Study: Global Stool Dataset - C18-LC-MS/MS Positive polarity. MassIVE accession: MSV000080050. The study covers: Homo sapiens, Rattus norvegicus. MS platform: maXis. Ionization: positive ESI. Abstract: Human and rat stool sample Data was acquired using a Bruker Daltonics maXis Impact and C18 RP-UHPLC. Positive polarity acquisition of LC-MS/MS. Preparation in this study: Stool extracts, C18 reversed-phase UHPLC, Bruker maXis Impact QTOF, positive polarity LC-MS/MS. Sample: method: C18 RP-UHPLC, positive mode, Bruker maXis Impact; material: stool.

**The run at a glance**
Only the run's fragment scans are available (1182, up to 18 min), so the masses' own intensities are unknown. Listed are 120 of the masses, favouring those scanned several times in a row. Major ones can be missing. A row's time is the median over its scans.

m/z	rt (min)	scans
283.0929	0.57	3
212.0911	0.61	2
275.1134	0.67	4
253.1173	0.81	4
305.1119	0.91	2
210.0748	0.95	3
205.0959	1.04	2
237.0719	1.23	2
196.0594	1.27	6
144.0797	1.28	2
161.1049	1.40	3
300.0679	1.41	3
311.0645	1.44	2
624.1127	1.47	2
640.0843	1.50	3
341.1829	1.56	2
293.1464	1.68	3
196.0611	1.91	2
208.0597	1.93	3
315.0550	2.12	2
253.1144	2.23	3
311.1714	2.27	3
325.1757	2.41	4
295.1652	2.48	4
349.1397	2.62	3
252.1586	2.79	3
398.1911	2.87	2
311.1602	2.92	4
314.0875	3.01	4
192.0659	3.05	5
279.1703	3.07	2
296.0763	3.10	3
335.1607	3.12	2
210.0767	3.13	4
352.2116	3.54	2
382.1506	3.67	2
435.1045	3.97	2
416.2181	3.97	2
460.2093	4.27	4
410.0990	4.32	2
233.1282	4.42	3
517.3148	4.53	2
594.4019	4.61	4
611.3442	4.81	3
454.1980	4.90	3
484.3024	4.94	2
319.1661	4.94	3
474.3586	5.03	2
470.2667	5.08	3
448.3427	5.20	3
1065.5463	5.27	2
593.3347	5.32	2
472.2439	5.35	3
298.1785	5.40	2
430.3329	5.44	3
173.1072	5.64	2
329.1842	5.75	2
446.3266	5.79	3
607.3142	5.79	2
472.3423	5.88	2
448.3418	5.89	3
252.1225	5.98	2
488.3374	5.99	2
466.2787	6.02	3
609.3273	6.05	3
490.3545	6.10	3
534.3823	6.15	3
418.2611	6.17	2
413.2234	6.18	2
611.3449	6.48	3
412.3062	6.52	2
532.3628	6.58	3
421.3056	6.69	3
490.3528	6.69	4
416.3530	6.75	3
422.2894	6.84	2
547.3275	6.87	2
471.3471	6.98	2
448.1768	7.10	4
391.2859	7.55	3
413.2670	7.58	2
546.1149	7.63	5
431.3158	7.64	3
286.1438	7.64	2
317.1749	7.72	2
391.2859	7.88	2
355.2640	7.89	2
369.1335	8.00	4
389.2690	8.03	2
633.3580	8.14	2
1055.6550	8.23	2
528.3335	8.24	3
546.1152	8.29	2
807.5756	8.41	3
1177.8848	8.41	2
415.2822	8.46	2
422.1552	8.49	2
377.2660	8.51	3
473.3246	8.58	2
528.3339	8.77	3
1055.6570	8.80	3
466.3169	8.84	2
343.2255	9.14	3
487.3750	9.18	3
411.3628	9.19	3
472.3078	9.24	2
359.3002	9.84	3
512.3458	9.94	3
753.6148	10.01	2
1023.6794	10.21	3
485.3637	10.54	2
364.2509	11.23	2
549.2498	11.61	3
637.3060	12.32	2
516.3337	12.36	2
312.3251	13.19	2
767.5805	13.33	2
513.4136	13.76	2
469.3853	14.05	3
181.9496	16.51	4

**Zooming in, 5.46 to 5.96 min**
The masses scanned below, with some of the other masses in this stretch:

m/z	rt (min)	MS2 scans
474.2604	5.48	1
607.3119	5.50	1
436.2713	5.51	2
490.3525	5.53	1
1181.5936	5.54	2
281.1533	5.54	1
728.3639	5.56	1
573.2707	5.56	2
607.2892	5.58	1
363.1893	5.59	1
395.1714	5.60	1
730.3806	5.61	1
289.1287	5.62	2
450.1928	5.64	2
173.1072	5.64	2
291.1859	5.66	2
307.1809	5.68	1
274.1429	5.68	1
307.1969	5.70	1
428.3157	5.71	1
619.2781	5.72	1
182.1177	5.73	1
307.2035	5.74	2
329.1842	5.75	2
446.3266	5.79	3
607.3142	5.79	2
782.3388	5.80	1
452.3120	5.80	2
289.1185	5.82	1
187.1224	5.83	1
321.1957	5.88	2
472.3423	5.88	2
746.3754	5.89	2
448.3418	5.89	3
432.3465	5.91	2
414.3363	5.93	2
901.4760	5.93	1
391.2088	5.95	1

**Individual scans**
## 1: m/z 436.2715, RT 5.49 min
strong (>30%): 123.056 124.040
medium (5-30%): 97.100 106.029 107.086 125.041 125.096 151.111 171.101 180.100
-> By mass alone: 107.086 C8H11+, 97.100 C7H13+.

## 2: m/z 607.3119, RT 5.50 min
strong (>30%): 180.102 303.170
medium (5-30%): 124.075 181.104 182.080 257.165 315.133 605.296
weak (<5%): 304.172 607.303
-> Likely formula C33H42N4O7 ([M+H]+, ion C33H43N4O7+). Confidence 0.84. Likely class: Tetrapyrroles and derivatives.

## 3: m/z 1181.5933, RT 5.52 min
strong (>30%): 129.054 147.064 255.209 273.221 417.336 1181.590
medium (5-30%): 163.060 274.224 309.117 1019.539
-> The ion is C56H93O26+. Confidence 0.99. Likely class: Steroids and steroid derivatives.

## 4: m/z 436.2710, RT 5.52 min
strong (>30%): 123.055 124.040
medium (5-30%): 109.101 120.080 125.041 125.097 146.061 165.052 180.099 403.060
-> By mass alone: 125.097 C8H13O+, 124.040 C6H6NO2+, 109.101 C8H13+.

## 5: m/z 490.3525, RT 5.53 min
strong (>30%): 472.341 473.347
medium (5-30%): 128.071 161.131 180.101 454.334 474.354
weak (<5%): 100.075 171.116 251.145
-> Assigned product ions: 472.341 C29H46NO4+, 454.334 C29H44NO3+, 180.101 C10H14NO2+, 171.116 C13H15+, 161.131 C12H17+, 128.071 C6H10NO2+. The ion is C29H48NO5+. Confidence 0.95.

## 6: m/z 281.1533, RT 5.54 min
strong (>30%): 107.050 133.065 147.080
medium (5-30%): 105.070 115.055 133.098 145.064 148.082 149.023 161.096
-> The ion is C19H21O2+. Confidence 0.98.

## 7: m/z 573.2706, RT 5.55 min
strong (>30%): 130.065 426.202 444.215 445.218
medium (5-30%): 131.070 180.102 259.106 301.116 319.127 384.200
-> Ion formula probably C32H37N4O6+. Confidence 0.61.

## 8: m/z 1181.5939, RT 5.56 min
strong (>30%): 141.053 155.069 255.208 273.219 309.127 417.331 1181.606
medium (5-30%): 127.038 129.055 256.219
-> Ion formula probably C56H93O26+. Confidence 0.83.
Chance of each structure: 0.15 CC1CCC2(OC1)OC1CC3C4CCC5CC(OC6OC(CO)C(OC7OC(CO)C(O)C(OC8OCC(O)C(O)C8O)C7OC7OC(CO)C(O)C(O)C7O)C(O)C6OC6OC(C)C(O)C(O)C6O)CCC5(C)C4CCC3(C)C1C2C as [M+H]+; 0.12 CC(CCC1(O)OC2CC3C4CCC5CC(OC6OC(COC7OC(C)C(O)C(O)C7O)C(OC7OCC(O)C(O)C7O)C(O)C6OC6OC(CO)C(O)C(O)C6O)CCC5(C)C4CCC3(C)C2C1C)COC1OC(CO)C(O)C(O)C1O as [M+H-H2O]+; 0.10 CC1CCC2(OC1)OC1CC3C4CCC5CC(OC6OC(CO)C(OC7OC(CO)C(O)C(OC8OC(CO)C(O)C(O)C8O)C7OC7OCC(O)C(OC8OC(C)C(O)C(O)C8O)C7O)C(O)C6O)CCC5(C)C4CCC3(C)C1C2C as [M+H]+; 0.09 CC1CCC2(OC1)OC1CC3C4CCC5CC(OC6OC(CO)C(OC7OC(CO)C(O)C(OC8OC(CO)C(O)C(O)C8O)C7OC7OCC(OC8OC(C)C(O)C(O)C8O)C(O)C7O)C(O)C6O)CCC5(C)C4CCC3(C)C1C2C as [M+H]+; 0.05 CC1CCC2(OC1)OC1CC3C4CCC5CC(OC6OC(CO)C(O)C(OC7OC(CO)C(O)C(O)C7OC7OCC(O)C(OC8OC(CO)C(O)C(OC9OC(C)C(O)C(O)C9O)C8O)C7O)C6O)CCC5(C)C4CCC3(C)C1C2C as [M+H]+; 0.49 something else

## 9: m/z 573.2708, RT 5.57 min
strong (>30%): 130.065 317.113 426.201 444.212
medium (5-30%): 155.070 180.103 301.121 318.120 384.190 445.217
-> Assigned product ions: 426.201 C23H28N3O5+, 384.190 C21H26N3O4+, 317.113 C16H17N2O5+, 301.121 C21H17O2+, 155.070 C8H11O3+, 130.065 C9H8N+. Ion formula probably C32H37N4O6+. Confidence 0.61.

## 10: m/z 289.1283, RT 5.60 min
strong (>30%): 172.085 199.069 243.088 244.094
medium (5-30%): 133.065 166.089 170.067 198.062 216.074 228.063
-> Mass differences fit C2H6O to 243.088.

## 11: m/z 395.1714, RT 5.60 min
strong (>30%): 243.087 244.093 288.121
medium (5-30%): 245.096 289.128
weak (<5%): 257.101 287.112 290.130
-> Ion formula probably C21H23N4O4+. Confidence 0.53.

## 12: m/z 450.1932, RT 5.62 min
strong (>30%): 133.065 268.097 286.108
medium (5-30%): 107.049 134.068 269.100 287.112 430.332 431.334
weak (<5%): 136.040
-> Ion formula probably C26H28NO6+. Confidence 0.76.

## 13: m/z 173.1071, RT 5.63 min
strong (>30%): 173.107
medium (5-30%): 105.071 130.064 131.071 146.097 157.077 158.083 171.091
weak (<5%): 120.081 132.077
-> The ion is C11H13N2+. Confidence 0.99. Likely class: Diazanaphthalenes.

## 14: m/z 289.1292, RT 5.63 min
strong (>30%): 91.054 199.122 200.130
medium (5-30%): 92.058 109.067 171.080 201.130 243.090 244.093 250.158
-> By mass alone: 91.054 C7H7+. Formula candidates: C14H17N4O3+ 0.47.

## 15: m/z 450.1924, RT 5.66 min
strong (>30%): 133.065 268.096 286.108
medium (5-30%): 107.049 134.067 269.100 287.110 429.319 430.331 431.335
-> Peaks explained: 286.108 C16H16NO4+, 268.096 C16H14NO3+, 133.065 C9H9O+. Ion formula probably C26H28NO6+. Confidence 0.76.

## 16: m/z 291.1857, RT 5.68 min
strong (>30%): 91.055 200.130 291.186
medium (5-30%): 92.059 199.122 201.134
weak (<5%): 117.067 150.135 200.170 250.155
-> The ion is C20H23N2+. Confidence 0.99.

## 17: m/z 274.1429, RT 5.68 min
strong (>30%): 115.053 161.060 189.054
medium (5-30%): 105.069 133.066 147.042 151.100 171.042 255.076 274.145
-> Likely formula C16H19NO3 ([M+H]+, ion C16H20NO3+). Confidence 0.83.
Chance of each structure for C16H19NO3 [M+H]+: 0.21 O=C(C=CC=Cc1ccc(O)c(O)c1)N1CCCCC1; 0.79 something else

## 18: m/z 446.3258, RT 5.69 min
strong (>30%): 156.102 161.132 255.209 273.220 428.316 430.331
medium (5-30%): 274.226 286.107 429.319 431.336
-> Mass differences fit H2O to 428.316. The ion is C27H44NO4+. Confidence 1.00. Likely class: Steroids and steroid derivatives.

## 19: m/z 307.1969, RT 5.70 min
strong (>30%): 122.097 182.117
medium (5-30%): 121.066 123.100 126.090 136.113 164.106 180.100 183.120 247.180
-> By mass alone: 136.113 C9H14N+, 122.097 C8H12N+.

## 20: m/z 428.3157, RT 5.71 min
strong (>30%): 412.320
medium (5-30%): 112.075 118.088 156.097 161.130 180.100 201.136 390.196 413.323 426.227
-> Assigned product ions: 180.100 C10H14NO2+, 112.075 C6H10NO+. Ion formula probably C27H42NO3+.

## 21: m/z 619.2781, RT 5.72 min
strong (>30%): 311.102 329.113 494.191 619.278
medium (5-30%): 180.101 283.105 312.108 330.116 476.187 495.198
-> Likely formula C33H38N4O8 ([M+H]+, ion C33H39N4O8+). Confidence 0.89. Likely class: Tetrapyrroles and derivatives.

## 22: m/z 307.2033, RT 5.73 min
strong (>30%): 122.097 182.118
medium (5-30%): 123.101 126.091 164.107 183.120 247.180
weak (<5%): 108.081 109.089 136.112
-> Peaks explained: 247.180 C15H23N2O+, 182.118 C10H16NO2+, 164.107 C10H14NO+, 136.112 C9H14N+, 126.091 C7H12NO+, 122.097 C8H12N+. Ion formula probably C17H27N2O3+. Confidence 0.51.

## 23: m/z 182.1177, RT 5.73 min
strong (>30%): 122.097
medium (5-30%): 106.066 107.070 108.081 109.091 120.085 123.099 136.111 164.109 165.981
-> Likely formula C10H15NO2 ([M+H]+, ion C10H16NO2+). Confidence 0.91.

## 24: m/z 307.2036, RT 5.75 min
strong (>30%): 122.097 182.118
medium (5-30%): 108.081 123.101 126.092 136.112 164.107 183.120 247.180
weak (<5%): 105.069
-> Mass differences fit C2H4O2 to 247.180. Ion formula probably C17H27N2O3+. Confidence 0.51.

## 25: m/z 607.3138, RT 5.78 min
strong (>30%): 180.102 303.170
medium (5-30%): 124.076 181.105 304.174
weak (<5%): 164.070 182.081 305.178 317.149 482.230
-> Assigned ions: 303.170 C17H23N2O3+, 180.102 C10H14NO2+. Likely formula C33H42N4O7 ([M+H]+, ion C33H43N4O7+). Confidence 0.89. Likely class: Tetrapyrroles and derivatives.

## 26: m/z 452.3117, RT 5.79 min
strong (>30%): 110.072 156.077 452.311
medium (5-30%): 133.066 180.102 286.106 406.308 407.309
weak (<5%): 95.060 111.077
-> Likely formula C24H41N3O5 ([M+H]+, ion C24H42N3O5+). Confidence 0.75.
Chance of each structure for C24H41N3O5 [M+H]+: 0.11 O=C(O)CCCCCCCCCCCCCCCCC(=O)NC(Cc1cnc[nH]1)C(=O)O (in silico); 0.89 something else

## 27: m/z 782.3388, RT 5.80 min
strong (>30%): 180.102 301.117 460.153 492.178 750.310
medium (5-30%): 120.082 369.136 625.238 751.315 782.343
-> Mass differences fit CH4O to 750.310. By mass alone: 120.082 C8H10N+.

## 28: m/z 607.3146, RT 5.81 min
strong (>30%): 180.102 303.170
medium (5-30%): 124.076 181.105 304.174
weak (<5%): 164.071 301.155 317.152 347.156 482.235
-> Peaks explained: 303.170 C17H23N2O3+, 180.102 C10H14NO2+, 164.071 C9H10NO2+, 124.076 C7H10NO+. Likely formula C33H42N4O7 ([M+H]+, ion C33H43N4O7+). Confidence 0.89. Likely class: Tetrapyrroles and derivatives.

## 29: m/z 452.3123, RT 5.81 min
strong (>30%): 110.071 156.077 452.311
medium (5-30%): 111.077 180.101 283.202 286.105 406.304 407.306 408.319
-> Mass differences fit CH2O2 to 406.304. Likely formula C24H41N3O5 ([M+H]+, ion C24H42N3O5+). Confidence 0.78.

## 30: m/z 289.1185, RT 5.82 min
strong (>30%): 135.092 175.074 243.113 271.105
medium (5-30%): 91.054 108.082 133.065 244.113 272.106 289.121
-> Mass differences fit CH2O2 to 243.113. Fragments: 271.105 C15H15N2O3+, 243.113 C14H15N2O2+, 175.074 C11H11O2+, 135.092 C8H11N2+, 108.082 C7H10N+, 91.054 C7H7+. Tentatively Apaziquone, Cn1c(C=CCO)c(CO)c2c1C(=O)C=C(N1CC1)C2=O (C15H16N2O4, [M+H]+). Confidence 0.67.
Chance of each structure for C15H16N2O4 [M+H]+: 0.67 Apaziquone, Cn1c(C=CCO)c(CO)c2c1C(=O)C=C(N1CC1)C2=O; 0.06 (3,5,6-trimethylpyrazin-2-yl)methyl 3,4-dihydroxybenzoate, Cc1nc(C)c(COC(=O)c2ccc(O)c(O)c2)nc1C; 0.27 something else

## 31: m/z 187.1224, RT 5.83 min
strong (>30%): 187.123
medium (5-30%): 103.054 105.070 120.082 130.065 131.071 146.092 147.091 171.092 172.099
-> Ion formula probably C12H15N2+. The call may need more than this one scan. Confidence 0.76.

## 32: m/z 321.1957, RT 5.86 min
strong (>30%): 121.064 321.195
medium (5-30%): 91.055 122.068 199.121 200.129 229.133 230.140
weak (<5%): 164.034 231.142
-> The ion is C21H25N2O+. Confidence 0.99.

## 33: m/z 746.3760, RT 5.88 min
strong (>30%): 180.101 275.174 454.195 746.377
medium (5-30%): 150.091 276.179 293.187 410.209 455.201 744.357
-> Formula candidates: C39H56NO13+ 0.14.

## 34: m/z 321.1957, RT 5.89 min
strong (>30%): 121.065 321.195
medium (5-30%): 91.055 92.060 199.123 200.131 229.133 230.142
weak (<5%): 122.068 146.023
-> The ion is C21H25N2O+. Confidence 0.99.

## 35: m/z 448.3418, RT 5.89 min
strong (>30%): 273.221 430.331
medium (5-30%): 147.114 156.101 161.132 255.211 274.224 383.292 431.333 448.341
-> Assigned product ions: 430.331 C27H44NO3+, 273.221 C19H29O+, 255.211 C19H27+, 161.132 C12H17+. The ion is C27H46NO4+. Confidence 1.00. Likely class: Steroids and steroid derivatives.

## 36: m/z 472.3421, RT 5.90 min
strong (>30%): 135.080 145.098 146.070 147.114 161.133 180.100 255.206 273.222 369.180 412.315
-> Assigned product ions: 273.222 C19H29O+, 180.100 C10H14NO2+, 161.133 C12H17+, 135.080 C9H11O+. Ion formula probably C29H46NO4+. Some main peaks are unassigned, so the spectrum may be mixed.

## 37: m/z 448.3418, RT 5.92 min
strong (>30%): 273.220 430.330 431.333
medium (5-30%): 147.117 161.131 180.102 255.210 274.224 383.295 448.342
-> Assigned product ions: 430.330 C27H44NO3+, 273.220 C19H29O+, 255.210 C19H27+, 161.131 C12H17+. The ion is C27H46NO4+. Confidence 1.00. Likely class: Steroids and steroid derivatives.

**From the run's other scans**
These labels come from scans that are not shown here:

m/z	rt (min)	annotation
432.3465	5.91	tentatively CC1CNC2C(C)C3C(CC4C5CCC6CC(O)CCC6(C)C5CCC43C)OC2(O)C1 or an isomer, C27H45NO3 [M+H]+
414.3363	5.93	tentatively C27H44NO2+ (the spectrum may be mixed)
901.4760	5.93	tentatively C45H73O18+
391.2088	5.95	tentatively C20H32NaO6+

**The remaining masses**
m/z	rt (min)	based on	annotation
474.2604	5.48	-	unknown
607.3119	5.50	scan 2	probably C33H42N4O7 [M+H]+
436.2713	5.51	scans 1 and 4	unknown
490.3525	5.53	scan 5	C29H48NO5+
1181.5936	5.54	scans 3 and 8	C56H93O26+
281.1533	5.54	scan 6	C19H21O2+
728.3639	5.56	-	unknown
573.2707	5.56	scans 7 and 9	tentatively C32H37N4O6+
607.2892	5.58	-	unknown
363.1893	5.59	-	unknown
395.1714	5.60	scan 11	tentatively C21H23N4O4+
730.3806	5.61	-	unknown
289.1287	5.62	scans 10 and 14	unknown
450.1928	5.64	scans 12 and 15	tentatively C26H28NO6+
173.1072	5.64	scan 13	C11H13N2+
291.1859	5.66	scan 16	C20H23N2+
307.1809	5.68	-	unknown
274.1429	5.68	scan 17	probably C16H19NO3 [M+H]+
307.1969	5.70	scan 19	unknown
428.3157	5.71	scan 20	tentatively C27H42NO3+
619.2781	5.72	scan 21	probably C33H38N4O8 [M+H]+
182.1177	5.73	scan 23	probably C10H15NO2 [M+H]+
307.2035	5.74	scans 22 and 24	tentatively C17H27N2O3+
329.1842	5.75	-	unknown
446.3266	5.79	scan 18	C27H44NO4+
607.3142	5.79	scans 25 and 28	probably C33H42N4O7 [M+H]+
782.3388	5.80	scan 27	unknown
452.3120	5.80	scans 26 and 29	probably C24H41N3O5 [M+H]+
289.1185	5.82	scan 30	tentatively Apaziquone, C15H16N2O4 [M+H]+
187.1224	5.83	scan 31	tentatively C12H15N2+
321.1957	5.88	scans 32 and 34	C21H25N2O+
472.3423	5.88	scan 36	tentatively C29H46NO4+ (the spectrum may be mixed)
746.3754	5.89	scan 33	unknown
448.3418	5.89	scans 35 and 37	C27H46NO4+